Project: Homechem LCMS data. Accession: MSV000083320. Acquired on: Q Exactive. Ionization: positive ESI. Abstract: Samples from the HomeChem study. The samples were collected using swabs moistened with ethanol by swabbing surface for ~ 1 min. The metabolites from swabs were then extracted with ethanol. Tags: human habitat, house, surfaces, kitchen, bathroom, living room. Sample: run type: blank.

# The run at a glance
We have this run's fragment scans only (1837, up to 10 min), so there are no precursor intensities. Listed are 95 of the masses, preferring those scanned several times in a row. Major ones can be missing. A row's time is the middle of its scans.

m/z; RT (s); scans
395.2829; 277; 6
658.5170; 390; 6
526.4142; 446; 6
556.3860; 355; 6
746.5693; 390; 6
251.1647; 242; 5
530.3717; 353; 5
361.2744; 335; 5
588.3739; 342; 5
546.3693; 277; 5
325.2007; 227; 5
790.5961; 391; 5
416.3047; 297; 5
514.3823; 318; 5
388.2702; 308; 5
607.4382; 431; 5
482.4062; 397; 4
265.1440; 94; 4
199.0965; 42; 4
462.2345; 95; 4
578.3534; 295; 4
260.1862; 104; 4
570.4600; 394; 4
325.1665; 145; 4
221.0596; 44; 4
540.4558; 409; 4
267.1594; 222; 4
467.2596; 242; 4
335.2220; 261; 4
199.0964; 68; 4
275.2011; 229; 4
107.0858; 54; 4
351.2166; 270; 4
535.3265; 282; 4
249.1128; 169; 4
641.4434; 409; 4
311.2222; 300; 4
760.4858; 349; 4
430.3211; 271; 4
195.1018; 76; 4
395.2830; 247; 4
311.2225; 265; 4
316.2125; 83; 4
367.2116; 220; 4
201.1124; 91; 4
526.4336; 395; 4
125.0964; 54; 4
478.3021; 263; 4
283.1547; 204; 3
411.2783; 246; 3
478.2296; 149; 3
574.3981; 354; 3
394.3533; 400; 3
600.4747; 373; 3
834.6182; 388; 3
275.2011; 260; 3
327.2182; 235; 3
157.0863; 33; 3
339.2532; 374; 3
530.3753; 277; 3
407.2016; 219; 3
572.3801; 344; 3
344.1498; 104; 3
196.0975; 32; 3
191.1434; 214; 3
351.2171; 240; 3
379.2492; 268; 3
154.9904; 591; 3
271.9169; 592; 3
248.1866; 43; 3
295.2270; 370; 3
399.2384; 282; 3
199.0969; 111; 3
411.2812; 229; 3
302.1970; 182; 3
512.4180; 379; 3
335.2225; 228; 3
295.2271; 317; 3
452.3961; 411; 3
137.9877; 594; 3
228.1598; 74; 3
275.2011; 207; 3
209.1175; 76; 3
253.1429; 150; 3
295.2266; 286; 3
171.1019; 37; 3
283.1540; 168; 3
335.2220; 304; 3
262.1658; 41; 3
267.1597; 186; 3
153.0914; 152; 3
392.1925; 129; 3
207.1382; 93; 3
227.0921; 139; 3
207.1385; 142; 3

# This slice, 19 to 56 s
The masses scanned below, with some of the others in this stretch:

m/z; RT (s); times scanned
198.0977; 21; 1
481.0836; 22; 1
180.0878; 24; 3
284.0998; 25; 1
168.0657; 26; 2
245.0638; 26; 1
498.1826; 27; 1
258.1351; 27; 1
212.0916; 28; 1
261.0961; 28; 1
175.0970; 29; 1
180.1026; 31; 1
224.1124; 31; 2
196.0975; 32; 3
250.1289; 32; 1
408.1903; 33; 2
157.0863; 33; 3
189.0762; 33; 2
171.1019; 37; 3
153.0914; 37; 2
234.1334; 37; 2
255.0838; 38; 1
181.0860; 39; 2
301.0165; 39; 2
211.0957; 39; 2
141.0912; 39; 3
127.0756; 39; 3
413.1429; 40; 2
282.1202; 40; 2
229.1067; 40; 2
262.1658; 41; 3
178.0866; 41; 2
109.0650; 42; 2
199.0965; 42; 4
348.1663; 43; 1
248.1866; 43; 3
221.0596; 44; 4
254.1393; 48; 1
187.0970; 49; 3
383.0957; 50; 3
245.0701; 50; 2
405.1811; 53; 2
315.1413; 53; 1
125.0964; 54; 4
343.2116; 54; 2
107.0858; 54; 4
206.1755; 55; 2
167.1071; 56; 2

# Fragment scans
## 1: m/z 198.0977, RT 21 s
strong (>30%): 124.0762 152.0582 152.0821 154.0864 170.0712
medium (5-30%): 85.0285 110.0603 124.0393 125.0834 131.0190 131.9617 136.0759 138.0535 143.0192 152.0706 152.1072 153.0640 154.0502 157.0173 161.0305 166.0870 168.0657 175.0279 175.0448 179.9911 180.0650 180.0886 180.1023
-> Ion formula probably C6H16NO6+. This scan alone may not settle the call.

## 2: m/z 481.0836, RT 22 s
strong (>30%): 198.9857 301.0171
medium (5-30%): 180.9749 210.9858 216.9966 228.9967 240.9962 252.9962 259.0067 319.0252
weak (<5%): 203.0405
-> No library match. Formula candidates: C14H23N2NaO13P+ 0.08.

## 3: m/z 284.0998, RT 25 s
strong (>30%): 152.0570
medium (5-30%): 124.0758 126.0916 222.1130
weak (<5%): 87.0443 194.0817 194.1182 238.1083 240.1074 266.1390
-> Tentatively Guanosine, Nc1nc2c(ncn2C2OC(CO)C(O)C2O)c(=O)[nH]1 or a related isomer (C10H13N5O5, [M+H]+).
Fragment ions:
124.0758 C7H10NO+ loss of C3H4N4O4
126.0916 C7H12NO+ loss of C3H2N4O4
152.0570 C5H6N5O+ loss of C5H8O4
Possible structures for C10H13N5O5 [M+H]+ (probability):
37% Guanosine, Nc1nc2c(ncn2C2OC(CO)C(O)C2O)c(=O)[nH]1
63% none of these

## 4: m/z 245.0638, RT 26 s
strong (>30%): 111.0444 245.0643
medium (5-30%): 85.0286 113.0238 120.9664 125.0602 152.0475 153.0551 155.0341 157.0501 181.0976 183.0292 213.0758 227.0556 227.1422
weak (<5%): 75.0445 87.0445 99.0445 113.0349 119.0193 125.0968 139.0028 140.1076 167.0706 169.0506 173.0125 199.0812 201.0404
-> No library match. Formula candidates: C8H14NaO7+ 0.34. Small ions: 113.0349 C4H5N2O2+, 99.0445 C5H7O2+, 87.0445 C4H7O2+, 85.0286 C4H5O2+, 75.0445 C3H7O2+.

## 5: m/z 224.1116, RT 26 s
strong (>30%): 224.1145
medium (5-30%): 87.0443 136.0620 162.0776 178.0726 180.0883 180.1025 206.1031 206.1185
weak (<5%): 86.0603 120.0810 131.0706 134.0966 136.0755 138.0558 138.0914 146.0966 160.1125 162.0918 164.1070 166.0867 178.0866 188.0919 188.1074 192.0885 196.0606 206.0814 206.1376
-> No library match. No formula scored well. Small ions: 160.1125 C11H14N+, 131.0706 C6H11O3+, 120.0810 C8H10N+, 87.0443 C4H7O2+, 86.0603 C4H8NO+.

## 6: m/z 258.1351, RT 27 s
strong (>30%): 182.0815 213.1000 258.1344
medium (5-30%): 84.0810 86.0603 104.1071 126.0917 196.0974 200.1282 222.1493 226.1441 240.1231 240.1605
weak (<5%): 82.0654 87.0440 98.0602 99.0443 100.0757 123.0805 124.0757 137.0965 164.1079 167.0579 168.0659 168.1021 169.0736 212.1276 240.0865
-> Ion C12H20NO5+, likely [M+H]+ of C12H19NO5; structure open.
Fragment ions:
82.0654 C5H8N+ loss of C7H12O5
84.0810 C5H10N+ loss of C7H10O5
86.0603 C4H8NO+ loss of C8H12O4
87.0440 C4H7O2+ loss of C8H13NO3
98.0602 C5H8NO+ loss of C7H12O4
99.0443 C5H7O2+ loss of C7H13NO3
100.0757 C5H10NO+ loss of C7H10O4
104.1071 C5H14NO+ loss of C7H6O4
124.0757 C7H10NO+ loss of C5H10O4
126.0917 C7H12NO+ loss of C5H8O4
137.0965 C9H13O+ loss of C3H7NO4
164.1079 C10H14NO+ loss of C2H6O4
168.0659 C8H10NO3+ loss of C4H10O2
168.1021 C9H14NO2+ loss of C3H6O3
182.0815 C9H12NO3+ loss of C3H8O2
196.0974 C10H14NO3+ loss of C2H6O2
200.1282 C10H18NO3+ loss of C2H2O2
212.1276 C11H18NO3+ loss of CH2O2
213.1000 C10H15NO4+•
240.1231 C12H18NO4+ loss of H2O
258.1344 C12H20NO5+ precursor

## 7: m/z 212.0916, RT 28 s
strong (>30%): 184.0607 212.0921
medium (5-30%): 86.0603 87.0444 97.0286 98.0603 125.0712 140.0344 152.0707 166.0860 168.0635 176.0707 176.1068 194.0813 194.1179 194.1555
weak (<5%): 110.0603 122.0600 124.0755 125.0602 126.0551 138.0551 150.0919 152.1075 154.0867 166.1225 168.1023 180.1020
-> Ion formula probably C10H14NO4+.
Fragment ions:
86.0603 C4H8NO+ loss of C6H6O3
87.0444 C4H7O2+ loss of C6H7NO2
97.0286 C5H5O2+ loss of C5H9NO2
98.0603 C5H8NO+ loss of C5H6O3
110.0603 C6H8NO+ loss of C4H6O3
122.0600 C7H8NO+ loss of C3H6O3
124.0755 C7H10NO+ loss of C3H4O3
125.0602 C7H9O2+ loss of C3H5NO2
126.0551 C6H8NO2+ loss of C4H6O2
138.0551 C7H8NO2+ loss of C3H6O2
140.0344 C6H6NO3+ loss of C4H8O
150.0919 C9H12NO+ loss of CH2O3
152.0707 C8H10NO2+ loss of C2H4O2
154.0867 C8H12NO2+ loss of C2H2O2
166.0860 C9H12NO2+ loss of CH2O2
168.1023 C9H14NO2+ loss of CO2
176.0707 C10H10NO2+ loss of 2 H2O
184.0607 C8H10NO4+ loss of C2H4
194.0813 C10H12NO3+ loss of H2O
212.0921 C10H14NO4+ precursor

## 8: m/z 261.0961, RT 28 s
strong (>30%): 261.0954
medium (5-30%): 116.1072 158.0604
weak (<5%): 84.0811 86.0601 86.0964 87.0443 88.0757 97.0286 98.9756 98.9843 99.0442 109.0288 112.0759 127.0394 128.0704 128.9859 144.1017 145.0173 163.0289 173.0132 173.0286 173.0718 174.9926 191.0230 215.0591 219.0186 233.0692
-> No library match. No formula scored well. Small ions: 127.0394 C6H7O3+, 112.0759 C6H10NO+, 109.0288 C6H5O2+, 99.0442 C5H7O2+, 97.0286 C5H5O2+, 88.0757 C4H10NO+, 87.0443 C4H7O2+, 86.0964 C5H12N+, 86.0601 C4H8NO+, 84.0811 C5H10N+.

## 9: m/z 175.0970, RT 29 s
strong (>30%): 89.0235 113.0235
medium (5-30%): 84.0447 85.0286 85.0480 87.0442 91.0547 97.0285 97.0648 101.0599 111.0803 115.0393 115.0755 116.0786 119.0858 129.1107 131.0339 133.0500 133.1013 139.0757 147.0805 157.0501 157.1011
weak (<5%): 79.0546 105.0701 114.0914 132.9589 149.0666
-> Ion C8H15O4+, likely [M+H]+ of C8H14O4; structure open.
Fragment ions:
79.0546 C6H7+
85.0286 C4H5O2+ loss of C4H10O2
87.0442 C4H7O2+ loss of C4H8O2
89.0235 C3H5O3+ loss of C5H10O
91.0547 C7H7+
97.0285 C5H5O2+
97.0648 C6H9O+ loss of C2H6O3
101.0599 C5H9O2+ loss of C3H6O2
111.0803 C7H11O+ loss of CH2O2 + H2O
113.0235 C5H5O3+
115.0393 C5H7O3+ loss of C3H8O
115.0755 C6H11O2+ loss of C2H4O2
131.0339 C5H7O4+ loss of C3H8
133.0500 C5H9O4+ loss of C3H6
139.0757 C8H11O2+ loss of 2 H2O

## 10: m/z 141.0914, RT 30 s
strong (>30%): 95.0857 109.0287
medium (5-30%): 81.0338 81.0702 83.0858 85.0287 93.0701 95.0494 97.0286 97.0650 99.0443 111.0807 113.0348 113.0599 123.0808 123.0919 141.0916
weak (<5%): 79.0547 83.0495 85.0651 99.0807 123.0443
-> The ion is C8H13O2+.
Fragment ions:
81.0338 C5H5O+ loss of C3H8O
81.0702 C6H9+ loss of C2H4O2
83.0858 C6H11+ loss of C2H2O2
85.0287 C4H5O2+ loss of C4H8
85.0651 C5H9O+ loss of C3H4O
93.0701 C7H9+ loss of CH4O2
95.0494 C6H7O+ loss of C2H6O
95.0857 C7H11+ loss of CH2O2
97.0286 C5H5O2+ loss of C3H8
97.0650 C6H9O+ loss of C2H4O
99.0443 C5H7O2+ loss of C3H6
111.0807 C7H11O+ loss of CH2O
113.0599 C6H9O2+ loss of C2H4
141.0916 C8H13O2+ precursor

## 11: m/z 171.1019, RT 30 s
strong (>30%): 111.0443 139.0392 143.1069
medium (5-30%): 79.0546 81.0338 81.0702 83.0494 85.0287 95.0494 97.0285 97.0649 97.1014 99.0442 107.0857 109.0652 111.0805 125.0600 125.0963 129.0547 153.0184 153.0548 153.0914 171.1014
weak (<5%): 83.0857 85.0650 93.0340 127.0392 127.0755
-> Ion C9H15O3+, likely [M+H]+ of C9H14O3; structure open.
Fragment ions:
79.0546 C6H7+ loss of C3H8O3
81.0338 C5H5O+ loss of C4H10O2
81.0702 C6H9+ loss of C3H6O3
83.0494 C5H7O+ loss of C4H8O2
85.0287 C4H5O2+ loss of C5H10O
85.0650 C5H9O+ loss of C4H6O2
95.0494 C6H7O+ loss of C3H8O2
97.0285 C5H5O2+ loss of C4H10O
97.0649 C6H9O+ loss of C3H6O2
97.1014 C7H13+ loss of C2H2O3
99.0442 C5H7O2+ loss of C4H8O
107.0857 C8H11+ loss of CH2O2 + H2O
109.0652 C7H9O+ loss of C2H6O2
111.0443 C6H7O2+ loss of C3H8O
111.0805 C7H11O+ loss of C2H4O2
125.0600 C7H9O2+ loss of C2H6O
127.0392 C6H7O3+ loss of C3H8
127.0755 C7H11O2+ loss of C2H4O
129.0547 C6H9O3+ loss of C3H6
143.1069 C8H15O2+ loss of CO
153.0914 C9H13O2+ loss of H2O
171.1014 C9H15O3+ precursor

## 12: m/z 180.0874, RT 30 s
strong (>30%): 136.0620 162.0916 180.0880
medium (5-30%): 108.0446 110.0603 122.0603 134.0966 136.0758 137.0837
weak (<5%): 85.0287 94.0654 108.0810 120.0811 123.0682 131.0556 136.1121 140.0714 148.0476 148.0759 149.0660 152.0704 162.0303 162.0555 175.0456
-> Ion formula probably C6H14NO5+. This scan alone may not settle the call.

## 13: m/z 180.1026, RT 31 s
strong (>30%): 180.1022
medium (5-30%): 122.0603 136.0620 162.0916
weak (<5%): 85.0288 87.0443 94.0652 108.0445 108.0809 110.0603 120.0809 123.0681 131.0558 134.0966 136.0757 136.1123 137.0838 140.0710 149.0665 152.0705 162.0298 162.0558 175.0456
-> Ion C10H14NO2+, likely [M+H]+ of C10H13NO2; structure open.
Fragment ions:
94.0652 C6H8N+ loss of C4H6O2
108.0445 C6H6NO+ loss of C4H8O
110.0603 C6H8NO+ loss of C4H6O
120.0809 C8H10N+ loss of C2H4O2
122.0603 C7H8NO+ loss of C3H6O
134.0966 C9H12N+ loss of CH2O2
136.0757 C8H10NO+ loss of C2H4O
136.1123 C9H14N+ loss of CO2
137.0838 C8H11NO+•
152.0705 C8H10NO2+ loss of C2H4
162.0916 C10H12NO+ loss of H2O
180.1022 C10H14NO2+ precursor
Possible structures for C10H13NO2 [M+H]+ (probability):
6% Maltoxazine, O=C1CCC2=C1N1CCCC1OC2
4% CC(O)=C1CC(=O)C2=C1CCCN2
90% none of these

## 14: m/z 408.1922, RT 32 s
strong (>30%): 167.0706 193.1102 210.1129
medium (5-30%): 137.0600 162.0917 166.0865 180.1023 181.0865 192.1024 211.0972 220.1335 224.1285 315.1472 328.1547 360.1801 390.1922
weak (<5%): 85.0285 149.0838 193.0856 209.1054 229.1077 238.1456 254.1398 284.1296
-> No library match. Formula candidates: C23H26N3O4+ 0.70. The first would be C23H25N3O4 as [M+H]+. Assuming C23H26N3O4+: fragment formulas: 328.1547 C19H22NO4+, 254.1398 C13H20NO4+, 224.1285 C12H18NO3+, 220.1335 C13H18NO2+, 211.0972 C11H15O4+, 210.1129 C11H16NO3+, 192.1024 C11H14NO2+, 181.0865 C10H13O3+, 180.1023 C10H14NO2+, 167.0706 C9H11O3+, 166.0865 C9H12NO2+, 162.0917 C10H12NO+, 137.0600 C8H9O2+, 85.0285 C4H5O2+.

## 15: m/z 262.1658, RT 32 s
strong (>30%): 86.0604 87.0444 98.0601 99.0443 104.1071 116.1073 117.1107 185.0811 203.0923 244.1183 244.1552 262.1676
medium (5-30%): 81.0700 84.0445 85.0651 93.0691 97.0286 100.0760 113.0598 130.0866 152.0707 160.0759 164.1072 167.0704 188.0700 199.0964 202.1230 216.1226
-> Ion formula probably C12H24NO5+.
Fragment ions:
81.0700 C6H9+ loss of C6H15NO5
84.0445 C4H6NO+ loss of C8H18O4
85.0651 C5H9O+ loss of C7H15NO4
86.0604 C4H8NO+ loss of C8H16O4
87.0444 C4H7O2+ loss of C8H17NO3
93.0691 C7H9+
97.0286 C5H5O2+
98.0601 C5H8NO+ loss of C7H16O4
99.0443 C5H7O2+ loss of C7H17NO3
100.0760 C5H10NO+ loss of C7H14O4
104.1071 C5H14NO+ loss of C7H10O4
113.0598 C6H9O2+ loss of C6H15NO3
116.1073 C6H14NO+ loss of C6H10O4
130.0866 C6H12NO2+ loss of C6H12O3
160.0759 C10H10NO+
164.1072 C10H14NO+
167.0704 C9H11O3+
185.0811 C9H13O4+
199.0964 C10H15O4+
203.0923 C9H15O5+ loss of C3H9N
216.1226 C10H18NO4+ loss of C2H6O
244.1552 C12H22NO4+ loss of H2O
262.1676 C12H24NO5+ precursor
Possible structures for C12H23NO5 [M+H]+ (probability):
8% 3-(4-ethoxybutanoylamino)-4-methoxy-3-methylbutanoic acid, CCOCCCC(=O)NC(C)(COC)CC(=O)O
3% CC(O)CC(O)C1CCC2C(O)C(O)C(CO)N12
89% none of these

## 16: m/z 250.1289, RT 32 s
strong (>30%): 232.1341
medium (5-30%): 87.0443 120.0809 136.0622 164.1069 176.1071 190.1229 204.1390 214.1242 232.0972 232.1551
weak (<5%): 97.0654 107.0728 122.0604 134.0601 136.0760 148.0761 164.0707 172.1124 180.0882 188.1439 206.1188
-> Ion formula probably C10H20NO6+. This scan alone may not settle the call.

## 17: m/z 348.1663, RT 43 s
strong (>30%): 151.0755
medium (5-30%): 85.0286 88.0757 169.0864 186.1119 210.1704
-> The ion is C15H26NO8+. Likely class: Organooxygen compounds.
Fragment ions:
85.0286 C4H5O2+
151.0755 C9H11O2+ loss of C6H15NO6
169.0864 C9H13O3+ loss of C6H13NO5
186.1119 C9H16NO3+ loss of C6H10O5

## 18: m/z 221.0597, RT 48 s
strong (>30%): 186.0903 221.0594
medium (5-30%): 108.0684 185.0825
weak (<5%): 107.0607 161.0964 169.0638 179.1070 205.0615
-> Ion C10H10ClN4+, likely [M+H]+ of C10H9ClN4; structure open. This scan alone may not settle the call.
Fragment ions:
108.0684 C6H8N2+•
185.0825 C10H9N4+ loss of HCl
186.0903 C10H10N4+•
221.0594 C10H10ClN4+ precursor

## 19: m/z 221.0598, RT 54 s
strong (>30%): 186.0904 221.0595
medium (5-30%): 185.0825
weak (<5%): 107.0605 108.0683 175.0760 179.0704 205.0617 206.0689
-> Ion C10H10ClN4+, likely [M+H]+ of C10H9ClN4; structure open. This scan alone may not settle the call.
Fragment ions:
185.0825 C10H9N4+ loss of HCl
186.0904 C10H10N4+•
221.0595 C10H10ClN4+ precursor
Possible structures for C10H9ClN4 [M+H]+ (probability):
23% 4-N-(6-chloropyridazin-3-yl)benzene-1,4-diamine, Nc1ccc(Nc2ccc(Cl)nn2)cc1
3% 4-N-(5-chloropyrimidin-2-yl)benzene-1,4-diamine, Nc1ccc(Nc2ncc(Cl)cn2)cc1
3% Nc1ccc(Nc2nccc(Cl)n2)cc1 (in silico)
71% none of these

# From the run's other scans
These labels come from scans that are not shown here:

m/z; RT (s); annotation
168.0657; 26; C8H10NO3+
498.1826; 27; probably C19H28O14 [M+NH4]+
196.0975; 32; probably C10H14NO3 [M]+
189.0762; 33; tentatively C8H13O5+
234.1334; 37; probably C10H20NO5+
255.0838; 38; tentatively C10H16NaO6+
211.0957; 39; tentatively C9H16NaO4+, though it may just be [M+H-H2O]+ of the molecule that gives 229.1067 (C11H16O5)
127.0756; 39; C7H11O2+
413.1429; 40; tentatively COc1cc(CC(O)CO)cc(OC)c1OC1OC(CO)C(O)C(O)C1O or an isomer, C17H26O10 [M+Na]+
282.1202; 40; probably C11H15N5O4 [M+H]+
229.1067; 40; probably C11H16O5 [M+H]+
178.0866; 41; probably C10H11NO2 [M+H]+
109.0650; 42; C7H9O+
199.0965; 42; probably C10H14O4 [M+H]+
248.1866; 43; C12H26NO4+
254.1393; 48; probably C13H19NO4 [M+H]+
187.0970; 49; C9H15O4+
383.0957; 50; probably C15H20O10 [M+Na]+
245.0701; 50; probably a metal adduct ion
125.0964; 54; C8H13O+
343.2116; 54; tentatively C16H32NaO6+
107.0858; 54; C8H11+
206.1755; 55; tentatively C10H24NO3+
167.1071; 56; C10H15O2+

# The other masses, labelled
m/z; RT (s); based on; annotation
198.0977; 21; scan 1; tentatively C6H16NO6+
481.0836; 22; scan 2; no label
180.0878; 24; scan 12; tentatively C6H14NO5+
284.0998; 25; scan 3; tentatively Guanosine or an isomer, C10H13N5O5 [M+H]+
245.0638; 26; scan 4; no label
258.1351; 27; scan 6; probably C12H19NO5 [M+H]+
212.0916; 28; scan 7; tentatively C10H14NO4+
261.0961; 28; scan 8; no label
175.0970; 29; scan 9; probably C8H14O4 [M+H]+
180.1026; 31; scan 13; probably C10H13NO2 [M+H]+
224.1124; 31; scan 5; no label
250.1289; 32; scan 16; tentatively C10H20NO6+
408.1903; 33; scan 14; no label
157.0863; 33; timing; probably [M+H-H2O]+ of the molecule that gives 175.0970 (C8H14O4)
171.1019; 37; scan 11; probably C9H14O3 [M+H]+
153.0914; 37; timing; probably [M+H-H2O]+ of the molecule that gives 171.1019 (C9H14O3)
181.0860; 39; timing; probably [M+H-H2O]+ of the molecule that gives 199.0965 (C10H14O4)
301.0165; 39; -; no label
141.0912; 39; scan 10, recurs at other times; C8H13O2+ (perhaps background, or a peak's tail)
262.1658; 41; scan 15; tentatively C12H24NO5+
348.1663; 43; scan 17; C15H26NO8+
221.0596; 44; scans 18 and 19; probably C10H9ClN4 [M+H]+
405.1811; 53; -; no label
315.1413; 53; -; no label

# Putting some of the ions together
- At 29 s, 2 masses probably come from one molecule, C8H14O4: 175.0970 [M+H]+ and 157.0863 [M+H-H2O]+.
- At 37 s, 2 masses probably come from one molecule, C9H14O3: 171.1019 [M+H]+ and 153.0914 [M+H-H2O]+.
- At 42 s, 2 masses probably come from one molecule, C10H14O4: 199.0965 [M+H]+ and 181.0860 [M+H-H2O]+.